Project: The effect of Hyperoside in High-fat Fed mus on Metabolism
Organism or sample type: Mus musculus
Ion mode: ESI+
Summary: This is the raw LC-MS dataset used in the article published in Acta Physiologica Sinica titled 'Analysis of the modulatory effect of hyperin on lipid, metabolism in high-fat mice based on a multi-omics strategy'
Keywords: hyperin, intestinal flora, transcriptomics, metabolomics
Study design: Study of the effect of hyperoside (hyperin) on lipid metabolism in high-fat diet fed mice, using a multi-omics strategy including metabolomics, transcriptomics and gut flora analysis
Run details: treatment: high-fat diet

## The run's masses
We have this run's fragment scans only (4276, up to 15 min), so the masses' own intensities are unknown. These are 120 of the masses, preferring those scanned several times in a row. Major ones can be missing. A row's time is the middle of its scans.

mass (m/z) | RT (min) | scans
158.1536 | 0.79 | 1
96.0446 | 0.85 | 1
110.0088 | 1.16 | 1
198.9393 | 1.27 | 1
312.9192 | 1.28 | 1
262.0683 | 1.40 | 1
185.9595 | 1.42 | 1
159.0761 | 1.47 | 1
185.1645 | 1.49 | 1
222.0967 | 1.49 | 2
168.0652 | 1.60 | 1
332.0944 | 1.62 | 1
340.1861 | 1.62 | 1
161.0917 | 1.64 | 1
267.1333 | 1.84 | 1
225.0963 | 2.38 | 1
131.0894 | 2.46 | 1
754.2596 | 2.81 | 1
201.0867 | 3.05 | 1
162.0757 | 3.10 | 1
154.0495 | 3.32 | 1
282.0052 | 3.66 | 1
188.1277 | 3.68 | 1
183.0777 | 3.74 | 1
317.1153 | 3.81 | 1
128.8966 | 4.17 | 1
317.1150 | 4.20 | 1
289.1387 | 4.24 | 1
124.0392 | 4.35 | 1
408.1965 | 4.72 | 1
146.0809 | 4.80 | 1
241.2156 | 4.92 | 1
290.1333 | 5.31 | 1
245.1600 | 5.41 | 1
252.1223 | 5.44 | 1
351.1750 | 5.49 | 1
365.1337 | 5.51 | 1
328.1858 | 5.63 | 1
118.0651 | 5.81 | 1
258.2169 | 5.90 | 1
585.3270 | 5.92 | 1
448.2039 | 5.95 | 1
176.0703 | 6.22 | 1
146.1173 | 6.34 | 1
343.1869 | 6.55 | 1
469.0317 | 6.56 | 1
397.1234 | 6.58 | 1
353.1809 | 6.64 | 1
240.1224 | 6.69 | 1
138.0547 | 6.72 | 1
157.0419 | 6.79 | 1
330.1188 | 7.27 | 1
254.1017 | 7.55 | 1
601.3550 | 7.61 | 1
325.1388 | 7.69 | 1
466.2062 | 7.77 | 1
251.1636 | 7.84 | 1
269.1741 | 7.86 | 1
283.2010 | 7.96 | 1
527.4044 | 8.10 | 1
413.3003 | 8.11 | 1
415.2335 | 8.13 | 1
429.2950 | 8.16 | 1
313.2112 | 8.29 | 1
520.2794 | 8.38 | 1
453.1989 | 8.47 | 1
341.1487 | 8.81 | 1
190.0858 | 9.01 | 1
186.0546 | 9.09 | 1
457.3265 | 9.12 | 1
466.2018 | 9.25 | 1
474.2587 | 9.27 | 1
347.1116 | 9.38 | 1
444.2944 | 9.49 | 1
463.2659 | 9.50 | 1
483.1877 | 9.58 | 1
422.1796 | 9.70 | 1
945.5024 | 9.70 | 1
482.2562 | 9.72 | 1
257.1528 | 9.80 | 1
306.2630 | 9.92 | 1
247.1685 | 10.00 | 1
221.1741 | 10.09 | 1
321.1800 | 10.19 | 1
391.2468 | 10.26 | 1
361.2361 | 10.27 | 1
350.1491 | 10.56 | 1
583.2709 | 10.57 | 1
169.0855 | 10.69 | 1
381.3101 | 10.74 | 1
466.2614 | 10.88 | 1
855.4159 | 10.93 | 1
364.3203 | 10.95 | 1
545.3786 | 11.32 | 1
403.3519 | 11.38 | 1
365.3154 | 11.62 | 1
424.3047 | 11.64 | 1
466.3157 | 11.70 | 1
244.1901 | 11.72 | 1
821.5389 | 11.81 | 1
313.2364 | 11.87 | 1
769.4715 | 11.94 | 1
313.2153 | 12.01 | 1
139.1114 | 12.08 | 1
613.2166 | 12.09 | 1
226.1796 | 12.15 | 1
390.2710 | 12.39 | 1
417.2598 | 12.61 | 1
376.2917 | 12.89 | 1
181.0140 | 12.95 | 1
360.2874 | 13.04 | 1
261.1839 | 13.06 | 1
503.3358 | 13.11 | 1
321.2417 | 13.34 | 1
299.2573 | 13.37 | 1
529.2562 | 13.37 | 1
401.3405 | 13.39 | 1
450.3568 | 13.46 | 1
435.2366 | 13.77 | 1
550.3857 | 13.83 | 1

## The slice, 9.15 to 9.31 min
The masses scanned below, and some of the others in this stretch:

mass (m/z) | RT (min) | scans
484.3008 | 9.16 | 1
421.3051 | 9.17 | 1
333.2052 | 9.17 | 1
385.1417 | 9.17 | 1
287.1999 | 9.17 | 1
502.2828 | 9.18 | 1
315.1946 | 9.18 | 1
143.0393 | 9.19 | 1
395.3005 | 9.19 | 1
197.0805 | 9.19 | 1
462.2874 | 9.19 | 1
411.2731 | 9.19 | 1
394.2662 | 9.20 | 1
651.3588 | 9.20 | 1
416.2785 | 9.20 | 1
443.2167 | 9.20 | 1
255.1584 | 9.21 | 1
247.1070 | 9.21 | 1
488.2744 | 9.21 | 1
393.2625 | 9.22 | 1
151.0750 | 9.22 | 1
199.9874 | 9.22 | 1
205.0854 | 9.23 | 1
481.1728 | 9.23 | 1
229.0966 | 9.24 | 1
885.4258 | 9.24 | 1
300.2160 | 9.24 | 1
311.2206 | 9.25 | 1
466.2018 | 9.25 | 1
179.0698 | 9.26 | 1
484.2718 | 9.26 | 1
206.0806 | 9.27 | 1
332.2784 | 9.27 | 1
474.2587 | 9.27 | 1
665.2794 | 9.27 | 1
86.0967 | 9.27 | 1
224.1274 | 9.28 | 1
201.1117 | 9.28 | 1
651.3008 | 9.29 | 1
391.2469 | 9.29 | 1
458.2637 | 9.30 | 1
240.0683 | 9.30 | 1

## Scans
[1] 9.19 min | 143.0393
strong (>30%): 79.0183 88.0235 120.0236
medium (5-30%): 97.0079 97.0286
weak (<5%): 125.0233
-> No confident formula. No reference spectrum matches.

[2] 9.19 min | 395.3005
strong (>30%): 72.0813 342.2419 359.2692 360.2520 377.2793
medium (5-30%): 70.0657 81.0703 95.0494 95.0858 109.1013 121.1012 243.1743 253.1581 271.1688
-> By mass alone: 121.1012 C9H13+, 109.1013 C8H13+, 95.0858 C7H11+, 95.0494 C6H7O+, 81.0703 C6H9+. No confident formula. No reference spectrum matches.

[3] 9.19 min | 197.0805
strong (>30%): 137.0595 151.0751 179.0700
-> [M+H]+ of C10H12O4; best candidate, uncertain: Xanthoxylin, COc1cc(O)c(C(C)=O)c(OC)c1. (p = 0.64). Class: Organooxygen compounds.
Possible structures for C10H12O4 [M+H]+ (probability):
Xanthoxylin, COc1cc(O)c(C(C)=O)c(OC)c1, p=64%
Ebracteolata cpd B, COc1cc(O)c(C)c(O)c1C(C)=O, p=5%
COc1cc(O)c(C(C)=O)c(O)c1C, p=5%
2',6'-Dimethoxy-4'-hydroxyacetophenone, COc1cc(O)cc(OC)c1C(C)=O, p=3%
not listed, p=23%
Fragment ions:
137.0595: C8H9O2+
151.0751: C9H11O2+
179.0700: C10H11O3+

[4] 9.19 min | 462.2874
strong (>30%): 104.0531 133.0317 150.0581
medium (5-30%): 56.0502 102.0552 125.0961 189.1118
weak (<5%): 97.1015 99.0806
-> Best ion formula, uncertain: C23H44NO6S+. (p = 0.72).
Fragment ions:
56.0502: C3H6N+
97.1015: C7H13+
99.0806: C6H11O+
102.0552: C4H8NO2+
104.0531: C4H10NS+
125.0961: C8H13O+
133.0317: C5H9O2S+
150.0581: C5H12NO2S+
189.1118: C9H17O4+

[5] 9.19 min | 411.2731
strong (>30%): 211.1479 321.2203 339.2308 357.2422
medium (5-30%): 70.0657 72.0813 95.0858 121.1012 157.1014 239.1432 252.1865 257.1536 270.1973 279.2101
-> Losses from the precursor: 3 H2O to 357.2422. By mass alone: 157.1014 C12H13+, 121.1012 C9H13+, 95.0858 C7H11+. No confident formula. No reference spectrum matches.

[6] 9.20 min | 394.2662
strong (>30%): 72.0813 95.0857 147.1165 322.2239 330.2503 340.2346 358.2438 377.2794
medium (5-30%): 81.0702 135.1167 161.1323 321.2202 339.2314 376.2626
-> Losses from the precursor: 3 H2O to 340.2346, CH2O2 + H2O to 330.2503. By mass alone: 161.1323 C12H17+, 147.1165 C11H15+, 135.1167 C10H15+, 95.0857 C7H11+, 81.0702 C6H9+. No confident formula. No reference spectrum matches.

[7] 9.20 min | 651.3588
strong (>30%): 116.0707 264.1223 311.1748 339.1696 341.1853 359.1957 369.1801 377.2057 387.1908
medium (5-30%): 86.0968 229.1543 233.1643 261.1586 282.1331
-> Best ion formula, uncertain: C32H51N4O10+. (p = 0.64).
Fragment ions:
86.0968: C5H12N+
116.0707: C5H10NO2+
229.1543: C11H21N2O3+
233.1643: C14H21N2O+
264.1223: C14H18NO4+
282.1331: C14H20NO5+
311.1748: C19H23N2O2+
339.1696: C20H23N2O3+
341.1853: C20H25N2O3+
359.1957: C20H27N2O4+
369.1801: C21H25N2O4+
387.1908: C21H27N2O5+

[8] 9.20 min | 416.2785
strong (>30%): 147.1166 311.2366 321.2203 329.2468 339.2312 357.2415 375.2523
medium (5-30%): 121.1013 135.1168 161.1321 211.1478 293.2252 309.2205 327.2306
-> Composition C25H38NO4+; not identified further. (p = 0.93). Class: Steroids and steroid derivatives.
Fragment ions:
121.1013: C9H13+
135.1168: C10H15+
147.1166: C11H15+
161.1321: C12H17+
211.1478: C16H19+
309.2205: C22H29O+
311.2366: C22H31O+
321.2203: C23H29O+
329.2468: C22H33O2+
339.2312: C23H31O2+
357.2415: C23H33O3+
375.2523: C23H35O4+

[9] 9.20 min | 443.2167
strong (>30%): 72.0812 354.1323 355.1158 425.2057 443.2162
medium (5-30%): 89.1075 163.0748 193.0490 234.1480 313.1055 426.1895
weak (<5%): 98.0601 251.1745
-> Composition C24H31N2O6+; not identified further. (p = 0.95).
Fragment ions:
72.0812: C4H10N+
89.1075: C4H13N2+
98.0601: C5H8NO+
163.0748: C10H11O2+
193.0490: C10H9O4+
234.1480: C14H20NO2+
251.1745: C14H23N2O2+
425.2057: C24H29N2O5+
443.2162: C24H31N2O6+ precursor

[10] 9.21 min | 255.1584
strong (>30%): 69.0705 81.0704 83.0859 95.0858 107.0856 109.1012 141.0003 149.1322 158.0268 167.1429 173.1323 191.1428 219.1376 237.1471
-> Composition C14H23O4+; not identified further. (p = 0.97).
Fragment ions:
69.0705: C5H9+
81.0704: C6H9+
83.0859: C6H11+
95.0858: C7H11+
107.0856: C8H11+
109.1012: C8H13+
149.1322: C11H17+
167.1429: C11H19O+
173.1323: C13H17+
191.1428: C13H19O+
219.1376: C14H19O2+

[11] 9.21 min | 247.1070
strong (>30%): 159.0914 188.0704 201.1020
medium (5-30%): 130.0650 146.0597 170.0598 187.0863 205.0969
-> C13H14N2O3, seen as [M+H]+. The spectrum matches N-Acetyltryptophan, CC(=O)NC(Cc1c[nH]c2ccccc12)C(=O)O (MSI level 2). Regioisomers cannot be ruled out by MS2. Compound class: Organic acids and derivatives > Carboxylic acids and derivatives.
Fragment ions:
130.0650: C9H8N+ indolylmethyl (quinolinium)
146.0597: C9H8NO+
159.0914: C10H11N2+ tryptophan immonium
170.0598: C11H8NO+
187.0863: C11H11N2O+
188.0704: C11H10NO2+ from *C(Cc1c[nH]c2ccccc12)C(=O)O
201.1020: C12H13N2O+
205.0969: C11H13N2O2+

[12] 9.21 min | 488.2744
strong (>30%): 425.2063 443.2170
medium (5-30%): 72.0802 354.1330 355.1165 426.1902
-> Losses from the precursor: C2H7N to 443.2170. Tentative formulas, best first: C22H44NNaO7P+ 0.25; C26H38N3O6+ 0.25. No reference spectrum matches.

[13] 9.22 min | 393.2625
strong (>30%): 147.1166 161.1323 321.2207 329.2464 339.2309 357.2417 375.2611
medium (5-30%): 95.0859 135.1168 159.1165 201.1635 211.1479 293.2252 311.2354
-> Losses from the precursor: 2 H2O to 357.2417, 3 H2O to 339.2309, CH2O2 + H2O to 329.2464. By mass alone: 161.1323 C12H17+, 159.1165 C12H15+, 147.1166 C11H15+, 135.1168 C10H15+, 95.0859 C7H11+. No confident formula. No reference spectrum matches.

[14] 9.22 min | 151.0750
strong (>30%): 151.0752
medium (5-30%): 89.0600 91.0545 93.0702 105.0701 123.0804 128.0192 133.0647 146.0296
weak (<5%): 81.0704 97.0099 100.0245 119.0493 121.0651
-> Composition C9H11O2+; not identified further. (p = 0.99).
Fragment ions:
81.0704: C6H9+
91.0545: C7H7+
93.0702: C7H9+
105.0701: C8H9+
119.0493: C8H7O+
121.0651: C8H9O+
123.0804: C8H11O+
133.0647: C9H9O+
151.0752: C9H11O2+ precursor

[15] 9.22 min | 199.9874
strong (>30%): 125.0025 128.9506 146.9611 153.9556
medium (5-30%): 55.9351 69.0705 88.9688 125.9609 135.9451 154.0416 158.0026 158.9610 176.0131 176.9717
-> Likely iron adduct ion: FeC5H8N2O3+. (p = 0.95)

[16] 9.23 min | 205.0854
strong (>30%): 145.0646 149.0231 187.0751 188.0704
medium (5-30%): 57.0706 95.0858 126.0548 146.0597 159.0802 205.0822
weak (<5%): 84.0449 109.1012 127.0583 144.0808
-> Ion C12H13O3+, likely [M+H]+ of C12H12O3; structure open. (p = 0.79).
Possible structures for C12H14O4 [M+H-H2O]+ (probability):
Monobutyl phthalate, CCCCOC(=O)c1ccccc1C(=O)O, p=9%
Diethyl phthalate, CCOC(=O)c1ccccc1C(=O)OCC, p=4%
not listed, p=87%
Fragment ions:
57.0706: C4H9+
145.0646: C10H9O+
149.0231: C8H5O3+
159.0802: C11H11O+
187.0751: C12H11O2+

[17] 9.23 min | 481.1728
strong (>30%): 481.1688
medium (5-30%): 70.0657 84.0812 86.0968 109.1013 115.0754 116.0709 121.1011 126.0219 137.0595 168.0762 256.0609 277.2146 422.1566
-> By mass alone: 168.0762 C7H10N3O2+, 121.1011 C9H13+, 116.0709 C5H10NO2+, 115.0754 C6H11O2+, 109.1013 C8H13+, 86.0968 C5H12N+, 84.0812 C5H10N+. No confident formula. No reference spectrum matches.

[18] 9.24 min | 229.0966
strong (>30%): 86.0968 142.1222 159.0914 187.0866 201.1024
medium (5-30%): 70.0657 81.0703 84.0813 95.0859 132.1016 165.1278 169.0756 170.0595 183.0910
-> Comes out with scan 11, and together they fit one molecule, C13H14N2O3, as [M+H]+ there and [M+H-H2O]+ here. The ion is then C13H13N2O2+.
Fragment ions:
70.0657: C4H8N+
81.0703: C6H9+
159.0914: C10H11N2+
169.0756: C11H9N2+
170.0595: C11H8NO+
183.0910: C12H11N2+
187.0866: C11H11N2O+
201.1024: C12H13N2O+

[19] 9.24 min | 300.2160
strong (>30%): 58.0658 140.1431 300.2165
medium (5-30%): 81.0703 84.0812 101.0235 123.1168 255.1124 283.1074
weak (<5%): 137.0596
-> Ion C16H30NO4+, likely [M+H]+ of C16H29NO4; structure open. (p = 0.81).
Possible structures for C16H29NO4 [M+H]+ (probability):
CC(C)OC(=O)CCC(=O)OC1CC(C)(C)NC(C)(C)C1, p=15%
CC1(C)CC(OC(=O)CCCCCC(=O)O)CC(C)(C)N1 (in silico), p=3%
CCCOC(=O)CCC(=O)OC1CC(C)(C)NC(C)(C)C1 (in silico), p=3%
not listed, p=79%
Fragment ions:
58.0658: C3H8N+
81.0703: C6H9+
84.0812: C5H10N+
101.0235: C4H5O3+
123.1168: C9H15+
137.0596: C8H9O2+
140.1431: C9H18N+
300.2165: C16H30NO4+ precursor

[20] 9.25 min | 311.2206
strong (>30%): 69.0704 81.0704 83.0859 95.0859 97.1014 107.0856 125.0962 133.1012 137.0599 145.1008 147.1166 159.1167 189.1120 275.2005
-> Losses from the precursor: 2 H2O to 275.2005. By mass alone: 147.1166 C11H15+, 137.0599 C8H9O2+, 133.1012 C10H13+, 125.0962 C8H13O+, 107.0856 C8H11+, 97.1014 C7H13+, 95.0859 C7H11+, 83.0859 C6H11+. No confident formula. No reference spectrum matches.

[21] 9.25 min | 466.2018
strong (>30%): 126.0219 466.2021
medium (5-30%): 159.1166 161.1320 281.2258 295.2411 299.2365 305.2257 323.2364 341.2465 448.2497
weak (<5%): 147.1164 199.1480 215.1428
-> By mass alone: 161.1320 C12H17+, 159.1166 C12H15+, 147.1164 C11H15+. No confident formula. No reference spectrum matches.

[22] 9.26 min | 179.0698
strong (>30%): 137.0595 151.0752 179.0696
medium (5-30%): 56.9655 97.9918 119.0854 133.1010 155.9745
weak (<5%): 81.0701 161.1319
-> Elutes with scan 3, and the two masses fit one molecule, C10H12O4, as [M+H]+ there and [M+H-H2O]+ here. So this ion is probably C10H11O3+.
Fragment ions:
81.0701: C6H9+
137.0595: C8H9O2+
151.0752: C9H11O2+
179.0696: C10H11O3+ precursor

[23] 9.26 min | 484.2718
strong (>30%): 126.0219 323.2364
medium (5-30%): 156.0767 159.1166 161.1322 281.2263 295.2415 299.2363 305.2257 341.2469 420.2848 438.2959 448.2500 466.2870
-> Composition C25H42NO6S+; not identified further. (p = 1.00). Class: Steroids and steroid derivatives.
Possible structures (probability):
CC(CC(=O)NCCS(=O)(=O)O)C1CCC2C3C(O)CC4CC(=O)CCC4(C)C3CCC12C as [M+H]+ (in silico), p=9%
CC(CC(=O)NCCS(=O)(=O)O)C1CCC2C3C(O)C(O)C4CC(O)CCC4(C)C3CCC12C as [M+H-H2O]+ (in silico), p=3%
not listed, p=88%
Fragment ions:
126.0219: C2H8NO3S+
159.1166: C12H15+
161.1322: C12H17+
281.2263: C21H29+
295.2415: C22H31+
299.2363: C21H31O+
305.2257: C23H29+
323.2364: C23H31O+
341.2469: C23H33O2+

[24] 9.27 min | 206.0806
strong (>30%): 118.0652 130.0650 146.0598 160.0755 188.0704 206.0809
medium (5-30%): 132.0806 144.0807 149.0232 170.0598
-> Neutral formula C11H11NO3 ([M+H]+); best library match Indolelactic acid, SMILES c1cccc2[nH]cc(CC(O)C(=O)O)c12. Stereochemistry is not determined. Belongs to Organoheterocyclic compounds / Indoles and derivatives.
Fragment ions:
118.0652: C8H8N+ from *c1c[nH]c2ccccc12
130.0650: C9H8N+ indolylmethyl (quinolinium)
132.0806: C9H10N+ from *Cc1c[nH]c2ccccc12
144.0807: C10H10N+
146.0598: C9H8NO+
160.0755: C10H10NO+
170.0598: C11H8NO+
188.0704: C11H10NO2+
206.0809: C11H12NO3+ precursor

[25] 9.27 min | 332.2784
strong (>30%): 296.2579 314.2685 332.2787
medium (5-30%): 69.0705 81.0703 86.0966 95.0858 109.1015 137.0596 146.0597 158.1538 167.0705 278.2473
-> Ion C18H38NO4+, likely [M+H]+ of C18H37NO4; structure open. (p = 0.82).
Fragment ions:
69.0705: C5H9+
81.0703: C6H9+
86.0966: C5H12N+
95.0858: C7H11+
109.1015: C8H13+
137.0596: C8H9O2+
158.1538: C9H20NO+
278.2473: C18H32NO+
296.2579: C18H34NO2+
314.2685: C18H36NO3+
332.2787: C18H38NO4+ precursor

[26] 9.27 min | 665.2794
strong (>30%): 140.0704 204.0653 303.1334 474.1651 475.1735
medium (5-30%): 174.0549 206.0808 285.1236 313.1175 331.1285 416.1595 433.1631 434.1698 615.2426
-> Best ion formula, uncertain: C34H41N4O10+. (p = 0.56).
Fragment ions:
140.0704: C7H10NO2+
174.0549: C10H8NO2+
204.0653: C11H10NO3+
206.0808: C11H12NO3+
285.1236: C16H17N2O3+
303.1334: C16H19N2O4+
313.1175: C17H17N2O4+
331.1285: C17H19N2O5+
416.1595: C24H22N3O4+
433.1631: C24H23N3O5+•
434.1698: C24H24N3O5+
474.1651: C26H24N3O6+
475.1735: C26H25N3O6+•

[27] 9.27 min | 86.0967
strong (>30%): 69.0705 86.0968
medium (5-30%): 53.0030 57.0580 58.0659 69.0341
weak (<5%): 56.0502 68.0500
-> Losses from the precursor: NH3 to 69.0705, C2H4 to 58.0659. No confident formula. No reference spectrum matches.

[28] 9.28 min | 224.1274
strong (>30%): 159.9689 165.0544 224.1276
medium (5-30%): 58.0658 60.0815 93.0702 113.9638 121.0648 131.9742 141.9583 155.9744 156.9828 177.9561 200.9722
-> Best ion formula, uncertain: C12H18NO3+.

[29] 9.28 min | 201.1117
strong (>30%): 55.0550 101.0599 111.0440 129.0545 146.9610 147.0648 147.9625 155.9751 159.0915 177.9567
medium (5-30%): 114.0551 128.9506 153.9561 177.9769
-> Composition C10H17O4+; not identified further.

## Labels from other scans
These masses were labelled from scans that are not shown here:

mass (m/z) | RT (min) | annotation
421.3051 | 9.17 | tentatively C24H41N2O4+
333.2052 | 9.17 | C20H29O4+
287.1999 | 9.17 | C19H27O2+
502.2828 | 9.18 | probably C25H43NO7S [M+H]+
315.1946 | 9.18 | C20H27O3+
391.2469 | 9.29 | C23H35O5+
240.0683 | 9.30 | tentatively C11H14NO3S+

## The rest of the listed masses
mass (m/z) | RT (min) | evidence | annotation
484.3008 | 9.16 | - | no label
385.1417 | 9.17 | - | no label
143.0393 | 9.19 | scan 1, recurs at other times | no label (perhaps background, or a peak's tail)
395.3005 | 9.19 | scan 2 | no label
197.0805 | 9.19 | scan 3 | tentatively Xanthoxylin, C10H12O4 [M+H]+
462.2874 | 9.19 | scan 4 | tentatively C23H44NO6S+
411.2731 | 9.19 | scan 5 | no label
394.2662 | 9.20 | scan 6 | no label
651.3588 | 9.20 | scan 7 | tentatively C32H51N4O10+
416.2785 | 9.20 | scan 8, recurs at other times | C25H38NO4+ (perhaps background, or a peak's tail)
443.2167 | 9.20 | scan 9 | C24H31N2O6+
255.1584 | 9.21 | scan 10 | C14H23O4+
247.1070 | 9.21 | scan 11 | putatively N-Acetyltryptophan, C13H14N2O3 [M+H]+
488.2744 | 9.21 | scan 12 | no label
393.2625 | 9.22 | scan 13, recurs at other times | no label (perhaps background, or a peak's tail)
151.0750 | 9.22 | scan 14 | C9H11O2+
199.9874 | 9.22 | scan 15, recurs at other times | probably an iron adduct ion (perhaps background, or a peak's tail)
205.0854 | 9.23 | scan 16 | probably C12H12O3 [M+H]+
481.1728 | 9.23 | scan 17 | no label
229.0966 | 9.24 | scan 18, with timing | probably [M+H-H2O]+ of the molecule that gives 247.1070 (putatively N-Acetyltryptophan)
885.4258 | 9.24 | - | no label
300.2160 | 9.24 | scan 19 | probably C16H29NO4 [M+H]+
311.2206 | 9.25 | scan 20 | no label
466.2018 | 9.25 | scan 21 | no label
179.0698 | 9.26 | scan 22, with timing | probably [M+H-H2O]+ of the molecule that gives 197.0805 (tentatively Xanthoxylin)
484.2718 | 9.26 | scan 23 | C25H42NO6S+
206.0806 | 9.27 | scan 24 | putatively Indolelactic acid, C11H11NO3 [M+H]+
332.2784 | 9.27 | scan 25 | probably C18H37NO4 [M+H]+
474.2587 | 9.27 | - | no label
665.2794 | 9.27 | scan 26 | tentatively C34H41N4O10+
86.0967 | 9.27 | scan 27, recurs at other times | no label (perhaps background, or a peak's tail)
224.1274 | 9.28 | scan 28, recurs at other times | tentatively C12H18NO3+ (perhaps background, or a peak's tail)
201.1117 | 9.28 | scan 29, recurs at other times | probably C10H17O4+ (perhaps background, or a peak's tail)
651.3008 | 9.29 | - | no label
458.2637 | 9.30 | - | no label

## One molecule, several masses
- At 9.19 min, 2 masses probably come from one molecule, tentatively Xanthoxylin (C10H12O4): 197.0805 [M+H]+ and 179.0698 [M+H-H2O]+.
- At 9.21 min, 2 masses probably come from one molecule, putatively N-Acetyltryptophan (C13H14N2O3): 247.1070 [M+H]+ and 229.0966 [M+H-H2O]+.